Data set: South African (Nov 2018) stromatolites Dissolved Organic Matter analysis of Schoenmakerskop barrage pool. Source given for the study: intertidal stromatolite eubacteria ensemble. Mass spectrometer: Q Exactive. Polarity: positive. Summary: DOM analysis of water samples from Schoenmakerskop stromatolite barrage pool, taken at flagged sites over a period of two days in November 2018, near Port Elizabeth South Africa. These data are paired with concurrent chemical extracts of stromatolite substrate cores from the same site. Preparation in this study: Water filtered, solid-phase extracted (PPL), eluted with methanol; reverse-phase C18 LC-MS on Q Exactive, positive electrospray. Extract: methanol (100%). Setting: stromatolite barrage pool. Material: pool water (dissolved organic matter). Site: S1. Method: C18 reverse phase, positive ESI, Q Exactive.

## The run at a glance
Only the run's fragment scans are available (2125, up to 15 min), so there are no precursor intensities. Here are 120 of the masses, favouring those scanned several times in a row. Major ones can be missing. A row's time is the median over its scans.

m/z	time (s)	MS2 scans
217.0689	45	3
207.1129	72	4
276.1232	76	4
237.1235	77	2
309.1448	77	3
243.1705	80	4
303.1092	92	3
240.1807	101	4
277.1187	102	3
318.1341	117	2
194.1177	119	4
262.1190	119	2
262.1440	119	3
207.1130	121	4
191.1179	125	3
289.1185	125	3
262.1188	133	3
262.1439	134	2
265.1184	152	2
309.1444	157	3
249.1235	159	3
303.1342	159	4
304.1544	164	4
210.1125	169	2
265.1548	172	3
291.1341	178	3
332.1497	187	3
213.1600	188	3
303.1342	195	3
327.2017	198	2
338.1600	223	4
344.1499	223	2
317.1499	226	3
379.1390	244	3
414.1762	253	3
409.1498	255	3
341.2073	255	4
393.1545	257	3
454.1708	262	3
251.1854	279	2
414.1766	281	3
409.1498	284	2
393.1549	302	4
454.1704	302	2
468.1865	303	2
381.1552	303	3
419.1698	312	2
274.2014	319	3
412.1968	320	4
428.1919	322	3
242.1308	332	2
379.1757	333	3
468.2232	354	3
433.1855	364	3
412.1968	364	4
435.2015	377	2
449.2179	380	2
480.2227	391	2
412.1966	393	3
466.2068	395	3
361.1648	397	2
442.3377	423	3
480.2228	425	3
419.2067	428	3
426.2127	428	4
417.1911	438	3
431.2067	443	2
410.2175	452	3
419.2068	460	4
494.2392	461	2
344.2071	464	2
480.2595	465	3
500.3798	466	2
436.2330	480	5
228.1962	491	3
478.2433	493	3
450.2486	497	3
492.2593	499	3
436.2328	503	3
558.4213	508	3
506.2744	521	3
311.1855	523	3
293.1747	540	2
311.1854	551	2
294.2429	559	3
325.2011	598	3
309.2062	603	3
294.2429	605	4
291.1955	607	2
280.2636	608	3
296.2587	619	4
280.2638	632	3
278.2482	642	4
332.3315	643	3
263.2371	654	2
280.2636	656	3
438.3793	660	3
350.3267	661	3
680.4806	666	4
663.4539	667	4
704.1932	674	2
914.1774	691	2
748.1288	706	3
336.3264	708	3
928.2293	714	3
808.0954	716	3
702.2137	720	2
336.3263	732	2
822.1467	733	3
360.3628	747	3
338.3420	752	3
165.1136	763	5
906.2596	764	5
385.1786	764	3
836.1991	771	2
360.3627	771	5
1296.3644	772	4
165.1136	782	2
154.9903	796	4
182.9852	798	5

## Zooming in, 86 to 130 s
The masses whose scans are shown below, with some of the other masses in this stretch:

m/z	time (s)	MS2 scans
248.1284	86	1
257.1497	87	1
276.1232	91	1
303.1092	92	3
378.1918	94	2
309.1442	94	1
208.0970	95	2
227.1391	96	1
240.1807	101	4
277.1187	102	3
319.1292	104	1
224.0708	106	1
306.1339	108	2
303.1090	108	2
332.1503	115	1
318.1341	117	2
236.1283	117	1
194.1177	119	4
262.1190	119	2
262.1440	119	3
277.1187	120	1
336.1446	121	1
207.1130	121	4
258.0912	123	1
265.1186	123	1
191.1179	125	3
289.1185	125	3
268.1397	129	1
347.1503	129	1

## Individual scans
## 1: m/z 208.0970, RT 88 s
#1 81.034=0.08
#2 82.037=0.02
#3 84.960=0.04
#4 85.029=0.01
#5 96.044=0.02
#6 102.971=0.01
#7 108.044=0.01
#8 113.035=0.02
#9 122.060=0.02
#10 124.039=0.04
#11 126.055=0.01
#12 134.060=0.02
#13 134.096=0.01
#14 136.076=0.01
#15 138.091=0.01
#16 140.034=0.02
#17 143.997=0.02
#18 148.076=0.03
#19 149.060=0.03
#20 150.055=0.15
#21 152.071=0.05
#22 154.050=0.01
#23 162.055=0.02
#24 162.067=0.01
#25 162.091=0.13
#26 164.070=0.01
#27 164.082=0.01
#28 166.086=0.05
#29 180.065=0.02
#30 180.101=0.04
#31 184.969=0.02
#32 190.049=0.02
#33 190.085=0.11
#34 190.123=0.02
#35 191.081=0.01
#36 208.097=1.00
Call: Composition C11H14NO3+; not identified further. Estimated probability 0.98.
Annotated peaks: 81.034 = C5H5O+ (C6H9NO2 lost); 85.029 = C4H5O2+ (C7H9NO lost); 96.044 = C5H6NO+ (C6H8O2 lost); 108.044 = C6H6NO+ (C5H8O2 lost); 122.060 = C7H8NO+ (C4H6O2 lost); 124.039 = C6H6NO2+ (C5H8O lost); 126.055 = C6H8NO2+ (C5H6O lost); 134.060 = C8H8NO+ (C3H6O2 lost); 134.096 = C9H12N+ (C2H2O3 lost); 136.076 = C8H10NO+ (C3H4O2 lost); 138.091 = C8H12NO+ (C3H2O2 lost); 140.034 = C6H6NO3+ (C5H8 lost); 148.076 = C9H10NO+ (C2H4O2 lost); 149.060 = C9H9O2+ (C2H5NO lost); 150.055 = C8H8NO2+ (C3H6O lost); 152.071 = C8H10NO2+ (C3H4O lost); 154.050 = C7H8NO3+ (C4H6 lost); 162.055 = C9H8NO2+ (C2H6O lost); 162.091 = C10H12NO+ (CH2O2 lost); 164.070 = C9H10NO2+ (C2H4O lost); 166.086 = C9H12NO2+ (C2H2O lost); 180.065 = C9H10NO3+ (C2H4 lost); 180.101 = C10H14NO2+ (CO lost); 208.097 = precursor

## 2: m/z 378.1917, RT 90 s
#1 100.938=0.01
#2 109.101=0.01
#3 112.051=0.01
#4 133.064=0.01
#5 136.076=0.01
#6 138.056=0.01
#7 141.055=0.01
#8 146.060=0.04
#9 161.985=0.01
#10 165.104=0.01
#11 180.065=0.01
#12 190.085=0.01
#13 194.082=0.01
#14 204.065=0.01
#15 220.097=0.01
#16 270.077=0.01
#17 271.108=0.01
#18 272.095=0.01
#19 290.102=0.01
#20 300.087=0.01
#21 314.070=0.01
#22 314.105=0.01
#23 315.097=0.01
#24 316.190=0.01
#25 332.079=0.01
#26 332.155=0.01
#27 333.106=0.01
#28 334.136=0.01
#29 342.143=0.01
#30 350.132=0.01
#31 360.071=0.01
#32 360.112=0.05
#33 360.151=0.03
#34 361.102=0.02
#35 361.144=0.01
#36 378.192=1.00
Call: Best ion formula, uncertain: C20H28NO6+. A better scan would help confirm this.

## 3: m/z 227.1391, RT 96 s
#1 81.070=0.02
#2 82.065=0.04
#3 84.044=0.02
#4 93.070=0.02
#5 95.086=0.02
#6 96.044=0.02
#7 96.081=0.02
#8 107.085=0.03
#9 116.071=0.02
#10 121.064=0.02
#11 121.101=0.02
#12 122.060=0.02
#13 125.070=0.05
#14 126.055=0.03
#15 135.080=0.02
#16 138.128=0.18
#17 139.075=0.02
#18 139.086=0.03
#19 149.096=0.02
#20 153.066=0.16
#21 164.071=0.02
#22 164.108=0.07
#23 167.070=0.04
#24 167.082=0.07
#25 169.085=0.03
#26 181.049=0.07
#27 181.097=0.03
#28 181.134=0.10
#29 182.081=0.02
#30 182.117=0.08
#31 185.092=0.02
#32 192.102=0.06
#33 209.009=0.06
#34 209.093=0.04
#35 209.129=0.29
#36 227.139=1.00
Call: C11H19N2O3+; most likely C11H18N2O3 as [M+H]+. No structure assigned. Estimated probability 0.76.
Annotated peaks: 81.070 = C6H9+ (C5H10N2O3 lost); 82.065 = C5H8N+ (C6H11NO3 lost); 84.044 = C4H6NO+ (C7H13NO2 lost); 93.070 = C7H9+ (C4H10N2O3 lost); 95.086 = C7H11+ (C4H8N2O3 lost); 96.044 = C5H6NO+ (C6H13NO2 lost); 96.081 = C6H10N+ (C5H9NO3 lost); 107.085 = C8H11+ (C3H8N2O3 lost); 116.071 = C5H10NO2+ (C6H9NO lost); 121.064 = C8H9O+ (C3H10N2O2 lost); 121.101 = C9H13+ (C2H6N2O3 lost); 122.060 = C7H8NO+ (C4H11NO2 lost); 125.070 = C6H9N2O+ (C5H10O2 lost); 126.055 = C6H8NO2+ (C5H11NO lost); 135.080 = C9H11O+ (C2H8N2O2 lost); 138.128 = C9H16N+ (C2H3NO3 lost); 139.075 = C8H11O2+ (C3H8N2O lost); 139.086 = C7H11N2O+ (C4H8O2 lost); 149.096 = C10H13O+ (CH6N2O2 lost); 153.066 = C7H9N2O2+ (C4H10O lost); 164.071 = C9H10NO2+; 164.108 = C10H14NO+ (CH5NO2 lost); 167.070 = C9H11O3+ (C2H8N2 lost); 167.082 = C8H11N2O2+ (C3H8O lost); 169.085 = C9H13O3+ (C2H6N2 lost); 181.097 = C9H13N2O2+ (C2H6O lost); 181.134 = C10H17N2O+ (CH2O2 lost); 182.081 = C9H12NO3+ (C2H7N lost); 182.117 = C10H16NO2+ (CH3NO lost); 185.092 = C8H13N2O3+ (C3H6 lost); 192.102 = C11H14NO2+ (H2O + NH3 lost); 209.129 = C11H17N2O2+ (H2O lost); 227.139 = precursor

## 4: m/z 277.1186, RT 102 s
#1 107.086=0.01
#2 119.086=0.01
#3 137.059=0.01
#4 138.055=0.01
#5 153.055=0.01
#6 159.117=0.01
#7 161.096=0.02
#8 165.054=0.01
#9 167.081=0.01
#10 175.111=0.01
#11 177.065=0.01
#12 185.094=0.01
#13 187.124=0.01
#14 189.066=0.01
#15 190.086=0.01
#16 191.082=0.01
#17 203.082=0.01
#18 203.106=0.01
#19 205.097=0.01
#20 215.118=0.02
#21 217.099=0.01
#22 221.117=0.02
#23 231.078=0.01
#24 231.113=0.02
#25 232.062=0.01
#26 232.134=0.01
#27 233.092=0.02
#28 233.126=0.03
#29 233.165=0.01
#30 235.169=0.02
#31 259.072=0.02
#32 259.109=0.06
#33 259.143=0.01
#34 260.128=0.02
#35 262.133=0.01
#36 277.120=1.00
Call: Losses from the precursor: H2O to 259.109, C2H7N to 232.062, CH2O2 to 231.113. Fragments with one fitting formula: 167.081 C8H11N2O2+, 159.117 C12H15+, 153.055 C8H9O3+, 138.055 C7H8NO2+, 119.086 C9H11+, 107.086 C8H11+.

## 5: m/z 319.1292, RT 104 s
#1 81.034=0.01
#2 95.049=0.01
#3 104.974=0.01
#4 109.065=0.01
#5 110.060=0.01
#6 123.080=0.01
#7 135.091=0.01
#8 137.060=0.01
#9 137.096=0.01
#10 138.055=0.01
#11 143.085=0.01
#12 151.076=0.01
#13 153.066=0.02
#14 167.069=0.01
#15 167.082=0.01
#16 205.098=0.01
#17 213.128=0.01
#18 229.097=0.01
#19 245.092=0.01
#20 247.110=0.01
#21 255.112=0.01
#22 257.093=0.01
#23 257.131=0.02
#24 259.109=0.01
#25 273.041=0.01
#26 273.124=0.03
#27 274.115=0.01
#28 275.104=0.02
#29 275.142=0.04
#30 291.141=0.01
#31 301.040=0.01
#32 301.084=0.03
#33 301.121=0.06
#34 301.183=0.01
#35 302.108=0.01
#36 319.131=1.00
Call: Losses from the precursor: CH2O2 to 273.124, C2H4O2 to 259.109, CH2O2 + H2O to 255.112. Fragments with one fitting formula: 167.082 C8H11N2O2+, 153.066 C7H9N2O2+, 151.076 C9H11O2+, 143.085 C11H11+, 138.055 C7H8NO2+, 137.096 C9H13O+, 110.060 C6H8NO+, 109.065 C7H9O+, 95.049 C6H7O+, 81.034 C5H5O+.

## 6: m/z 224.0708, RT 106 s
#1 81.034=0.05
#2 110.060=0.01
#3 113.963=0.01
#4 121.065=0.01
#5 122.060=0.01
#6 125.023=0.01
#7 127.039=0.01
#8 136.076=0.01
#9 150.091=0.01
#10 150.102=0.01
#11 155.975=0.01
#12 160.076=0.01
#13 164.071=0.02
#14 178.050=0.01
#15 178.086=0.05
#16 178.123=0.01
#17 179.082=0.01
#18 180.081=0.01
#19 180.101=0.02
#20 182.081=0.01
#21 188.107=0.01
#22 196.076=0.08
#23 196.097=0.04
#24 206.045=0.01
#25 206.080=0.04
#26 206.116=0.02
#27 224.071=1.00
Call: C14H10NO2+; most likely C14H9NO2 as [M+H]+. No structure assigned.

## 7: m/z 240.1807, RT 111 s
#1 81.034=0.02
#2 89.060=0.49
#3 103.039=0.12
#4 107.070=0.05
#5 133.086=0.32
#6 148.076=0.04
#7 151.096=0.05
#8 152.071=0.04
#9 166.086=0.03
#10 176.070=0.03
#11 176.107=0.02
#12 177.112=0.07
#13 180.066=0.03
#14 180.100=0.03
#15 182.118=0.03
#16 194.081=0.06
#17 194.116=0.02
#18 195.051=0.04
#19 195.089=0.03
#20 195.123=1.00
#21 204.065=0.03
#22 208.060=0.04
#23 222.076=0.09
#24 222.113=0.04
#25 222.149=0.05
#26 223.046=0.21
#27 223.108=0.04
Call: Best ion formula, uncertain: C10H26NO5+. A better scan would help confirm this. Estimated probability 0.70.
Chance of each structure for C10H22O5 [M+NH4]+: 3,6,9,12-Tetraoxatetradecan-1-ol, CCOCCOCCOCCOCCO (10%); something else (90%)
Annotated peaks: 89.060 = C4H9O2+; 103.039 = C4H7O3+; 107.070 = C4H11O3+ (C6H15NO2 lost); 151.096 = C6H15O4+ (C4H11NO lost); 177.112 = C8H17O4+; 195.123 = C8H19O5+ (C2H7N lost)

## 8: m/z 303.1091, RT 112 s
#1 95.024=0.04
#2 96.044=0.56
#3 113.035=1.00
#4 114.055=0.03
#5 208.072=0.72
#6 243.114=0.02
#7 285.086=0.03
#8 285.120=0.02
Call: Formula only (level 4): C14H14N4O4, [M+H]+.
Annotated peaks: 96.044 = C5H6NO+; 113.035 = C4H5N2O2+ (C10H10N2O2 lost); 208.072 = C9H10N3O3+ (C5H5NO lost)

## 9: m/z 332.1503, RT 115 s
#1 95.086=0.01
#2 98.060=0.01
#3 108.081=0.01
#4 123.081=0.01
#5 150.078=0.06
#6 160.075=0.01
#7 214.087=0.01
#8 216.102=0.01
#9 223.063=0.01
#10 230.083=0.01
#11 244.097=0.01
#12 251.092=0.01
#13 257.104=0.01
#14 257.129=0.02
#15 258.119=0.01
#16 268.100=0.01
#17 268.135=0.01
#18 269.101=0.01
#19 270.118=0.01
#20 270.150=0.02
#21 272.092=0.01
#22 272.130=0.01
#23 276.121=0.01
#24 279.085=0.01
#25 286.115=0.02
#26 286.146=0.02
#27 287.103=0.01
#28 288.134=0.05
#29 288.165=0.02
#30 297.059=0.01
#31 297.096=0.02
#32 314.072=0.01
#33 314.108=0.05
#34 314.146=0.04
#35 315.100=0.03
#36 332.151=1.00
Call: Losses from the precursor: C2H4O2 to 272.130. Fragments with one fitting formula: 160.075 C10H10NO+, 150.078 C6H8N5+, 123.081 C8H11O+, 108.081 C7H10N+, 98.060 C5H8NO+, 95.086 C7H11+.

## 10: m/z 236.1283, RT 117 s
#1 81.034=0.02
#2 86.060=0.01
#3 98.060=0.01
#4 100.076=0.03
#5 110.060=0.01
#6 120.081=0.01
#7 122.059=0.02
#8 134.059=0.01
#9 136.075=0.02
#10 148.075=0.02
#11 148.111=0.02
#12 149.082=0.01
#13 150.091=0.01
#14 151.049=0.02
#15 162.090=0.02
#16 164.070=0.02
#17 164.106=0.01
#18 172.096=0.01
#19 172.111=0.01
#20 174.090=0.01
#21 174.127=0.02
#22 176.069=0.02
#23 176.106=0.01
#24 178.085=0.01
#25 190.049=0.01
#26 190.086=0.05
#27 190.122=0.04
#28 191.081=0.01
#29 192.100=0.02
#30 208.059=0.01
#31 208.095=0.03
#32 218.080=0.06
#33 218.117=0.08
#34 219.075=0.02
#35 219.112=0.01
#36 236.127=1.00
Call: Composition C13H18NO3+; not identified further.

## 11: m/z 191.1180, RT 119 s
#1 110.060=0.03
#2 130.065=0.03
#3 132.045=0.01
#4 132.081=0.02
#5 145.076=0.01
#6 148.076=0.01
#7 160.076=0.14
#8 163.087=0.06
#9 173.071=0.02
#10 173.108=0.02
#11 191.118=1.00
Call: Tentative: alline (C11H14N2O, [M+H]+), CN1CCC2(O)c3ccccc3NC12, or a close isomer.
Annotated peaks: 130.065 = C9H8N+ (C2H7NO lost); 132.045 = C8H6NO+ (C3H9N lost); 132.081 = C9H10N+ (C2H5NO lost); 148.076 = C9H10NO+ (C2H5N lost); 160.076 = C10H10NO+ (CH5N lost); 173.108 = C11H13N2+ (H2O lost); 191.118 = precursor

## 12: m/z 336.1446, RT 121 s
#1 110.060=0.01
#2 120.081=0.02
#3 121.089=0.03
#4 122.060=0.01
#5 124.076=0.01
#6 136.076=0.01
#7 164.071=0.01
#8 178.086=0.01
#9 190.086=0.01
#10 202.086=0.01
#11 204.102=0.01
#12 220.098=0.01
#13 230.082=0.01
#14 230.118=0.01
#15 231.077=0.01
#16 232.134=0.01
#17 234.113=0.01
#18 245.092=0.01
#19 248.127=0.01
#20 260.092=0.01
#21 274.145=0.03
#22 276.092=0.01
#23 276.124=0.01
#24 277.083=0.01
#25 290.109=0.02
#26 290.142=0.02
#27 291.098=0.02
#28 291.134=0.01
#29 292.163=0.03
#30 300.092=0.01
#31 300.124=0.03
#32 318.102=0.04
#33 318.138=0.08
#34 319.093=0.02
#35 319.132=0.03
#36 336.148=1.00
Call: Losses from the precursor: 2 H2O to 300.124, C2H4O2 to 276.124, C5H8O4 to 204.102, C6H10O4 to 190.086. Fragments with one fitting formula: 136.076 C8H10NO+, 124.076 C7H10NO+, 122.060 C7H8NO+, 120.081 C8H10N+, 110.060 C6H8NO+.

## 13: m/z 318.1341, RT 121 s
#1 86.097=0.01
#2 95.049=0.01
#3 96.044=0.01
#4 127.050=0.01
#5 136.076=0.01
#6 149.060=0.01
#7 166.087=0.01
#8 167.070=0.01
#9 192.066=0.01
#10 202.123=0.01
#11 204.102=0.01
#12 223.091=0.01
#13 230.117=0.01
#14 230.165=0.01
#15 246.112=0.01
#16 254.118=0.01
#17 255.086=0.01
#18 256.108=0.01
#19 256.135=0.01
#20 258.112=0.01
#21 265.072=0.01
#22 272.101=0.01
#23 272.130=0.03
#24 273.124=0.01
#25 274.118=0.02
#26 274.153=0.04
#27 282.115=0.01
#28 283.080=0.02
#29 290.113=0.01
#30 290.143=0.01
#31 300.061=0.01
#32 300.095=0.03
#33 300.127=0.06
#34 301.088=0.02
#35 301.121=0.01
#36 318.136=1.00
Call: Losses from the precursor: C2H4O2 to 258.112, CH2O2 + H2O to 254.118. Fragments with one fitting formula: 166.087 C9H12NO2+, 127.050 C5H7N2O2+, 96.044 C5H6NO+, 95.049 C6H7O+, 86.097 C5H12N+.

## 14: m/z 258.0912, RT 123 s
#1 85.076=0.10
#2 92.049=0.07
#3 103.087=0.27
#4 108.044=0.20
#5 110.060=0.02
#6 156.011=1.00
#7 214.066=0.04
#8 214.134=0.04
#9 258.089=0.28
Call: C10H16N3O3S+; most likely C10H15N3O3S as [M+H]+. No structure assigned. Estimated probability 0.99. Class: Benzene and substituted derivatives.
Annotated peaks: 85.076 = C4H9N2+ (C6H7NO3S lost); 92.049 = C6H6N+ (C4H10N2O3S lost); 103.087 = C4H11N2O+ (C6H5NO2S lost); 108.044 = C6H6NO+ (C4H10N2O2S lost); 156.011 = C6H6NO2S+ (C4H10N2O lost); 258.089 = precursor

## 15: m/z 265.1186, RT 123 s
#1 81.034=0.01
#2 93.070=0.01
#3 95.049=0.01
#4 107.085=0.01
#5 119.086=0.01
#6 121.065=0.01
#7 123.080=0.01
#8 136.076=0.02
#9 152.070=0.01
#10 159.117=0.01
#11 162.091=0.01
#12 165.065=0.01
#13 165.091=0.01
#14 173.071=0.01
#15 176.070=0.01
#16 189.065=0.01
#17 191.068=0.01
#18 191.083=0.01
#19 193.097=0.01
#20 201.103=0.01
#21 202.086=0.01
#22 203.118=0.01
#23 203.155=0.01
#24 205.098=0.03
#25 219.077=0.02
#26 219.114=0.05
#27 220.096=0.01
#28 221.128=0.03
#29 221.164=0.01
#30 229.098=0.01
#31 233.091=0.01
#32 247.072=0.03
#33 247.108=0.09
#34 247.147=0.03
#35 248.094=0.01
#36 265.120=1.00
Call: Composition C13H17N2O4+; not identified further. Estimated probability 0.95.
Annotated peaks: 81.034 = C5H5O+ (C8H12N2O3 lost); 93.070 = C7H9+ (C6H8N2O4 lost); 95.049 = C6H7O+ (C7H10N2O3 lost); 107.085 = C8H11+ (C5H6N2O4 lost); 119.086 = C9H11+ (C4H6N2O4 lost); 121.065 = C8H9O+ (C5H8N2O3 lost); 123.080 = C8H11O+ (C5H6N2O3 lost); 136.076 = C8H10NO+ (C5H7NO3 lost); 152.070 = C8H10NO2+ (C5H7NO2 lost); 159.117 = C12H15+ (CH2N2O4 lost); 162.091 = C10H12NO+ (C3H5NO3 lost); 165.065 = C8H9N2O2+ (C5H8O2 lost); 165.091 = C10H13O2+ (C3H4N2O2 lost); 173.071 = C10H9N2O+ (C3H8O3 lost); 176.070 = C10H10NO2+ (C3H7NO2 lost); 189.065 = C10H9N2O2+ (C3H8O2 lost); 193.097 = C10H13N2O2+ (C3H4O2 lost); 201.103 = C12H13N2O+ (CH2O2 + H2O lost); 202.086 = C12H12NO2+ (CH5NO2 lost); 203.118 = C12H15N2O+ (CH2O3 lost); 205.098 = C11H13N2O2+ (C2H4O2 lost); 219.077 = C11H11N2O3+ (C2H6O lost); 219.114 = C12H15N2O2+ (CH2O2 lost); 221.128 = C12H17N2O2+ (CO2 lost); 229.098 = C13H13N2O2+ (2 H2O lost); 247.108 = C13H15N2O3+ (H2O lost); 265.120 = precursor

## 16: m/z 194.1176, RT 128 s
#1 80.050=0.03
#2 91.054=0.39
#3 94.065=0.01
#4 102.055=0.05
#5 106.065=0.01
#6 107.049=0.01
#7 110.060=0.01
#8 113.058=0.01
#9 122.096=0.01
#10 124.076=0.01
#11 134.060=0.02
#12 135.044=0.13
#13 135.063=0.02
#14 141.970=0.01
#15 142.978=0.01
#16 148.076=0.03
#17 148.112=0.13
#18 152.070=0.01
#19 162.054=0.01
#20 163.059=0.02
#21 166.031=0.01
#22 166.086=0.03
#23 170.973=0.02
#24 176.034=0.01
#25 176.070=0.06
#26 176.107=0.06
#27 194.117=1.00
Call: C11H16NO2+; most likely C11H15NO2 as [M+H]+. No structure assigned. Estimated probability 0.95.
Annotated peaks: 80.050 = C5H6N+ (C6H10O2 lost); 91.054 = C7H7+ (C4H9NO2 lost); 102.055 = C4H8NO2+ (C7H8 lost); 134.060 = C8H8NO+ (C3H8O lost); 135.044 = C8H7O2+ (C3H9N lost); 148.076 = C9H10NO+ (C2H6O lost); 148.112 = C10H14N+ (CH2O2 lost); 166.086 = C9H12NO2+ (C2H4 lost); 176.107 = C11H14NO+ (H2O lost); 194.117 = precursor

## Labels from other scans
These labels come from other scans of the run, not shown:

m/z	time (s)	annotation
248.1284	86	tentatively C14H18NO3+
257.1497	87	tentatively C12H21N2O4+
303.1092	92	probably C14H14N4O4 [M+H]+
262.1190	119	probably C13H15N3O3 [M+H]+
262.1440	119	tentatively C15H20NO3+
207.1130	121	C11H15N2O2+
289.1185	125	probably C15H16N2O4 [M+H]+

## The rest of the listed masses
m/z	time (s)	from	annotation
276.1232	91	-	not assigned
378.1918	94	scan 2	tentatively C20H28NO6+
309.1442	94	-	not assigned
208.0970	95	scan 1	C11H14NO3+
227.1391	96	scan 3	probably C11H18N2O3 [M+H]+
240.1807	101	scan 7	tentatively C10H26NO5+
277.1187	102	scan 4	not assigned
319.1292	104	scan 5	not assigned
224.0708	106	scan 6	probably C14H9NO2 [M+H]+
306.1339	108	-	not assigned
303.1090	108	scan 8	probably C14H14N4O4 [M+H]+
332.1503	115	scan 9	not assigned
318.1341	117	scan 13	not assigned
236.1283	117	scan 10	probably C13H18NO3+
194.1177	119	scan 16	probably C11H15NO2 [M+H]+
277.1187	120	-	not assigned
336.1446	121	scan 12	not assigned
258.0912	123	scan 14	probably C10H15N3O3S [M+H]+
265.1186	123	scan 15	C13H17N2O4+
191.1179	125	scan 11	tentatively alline or an isomer, C11H14N2O [M+H]+
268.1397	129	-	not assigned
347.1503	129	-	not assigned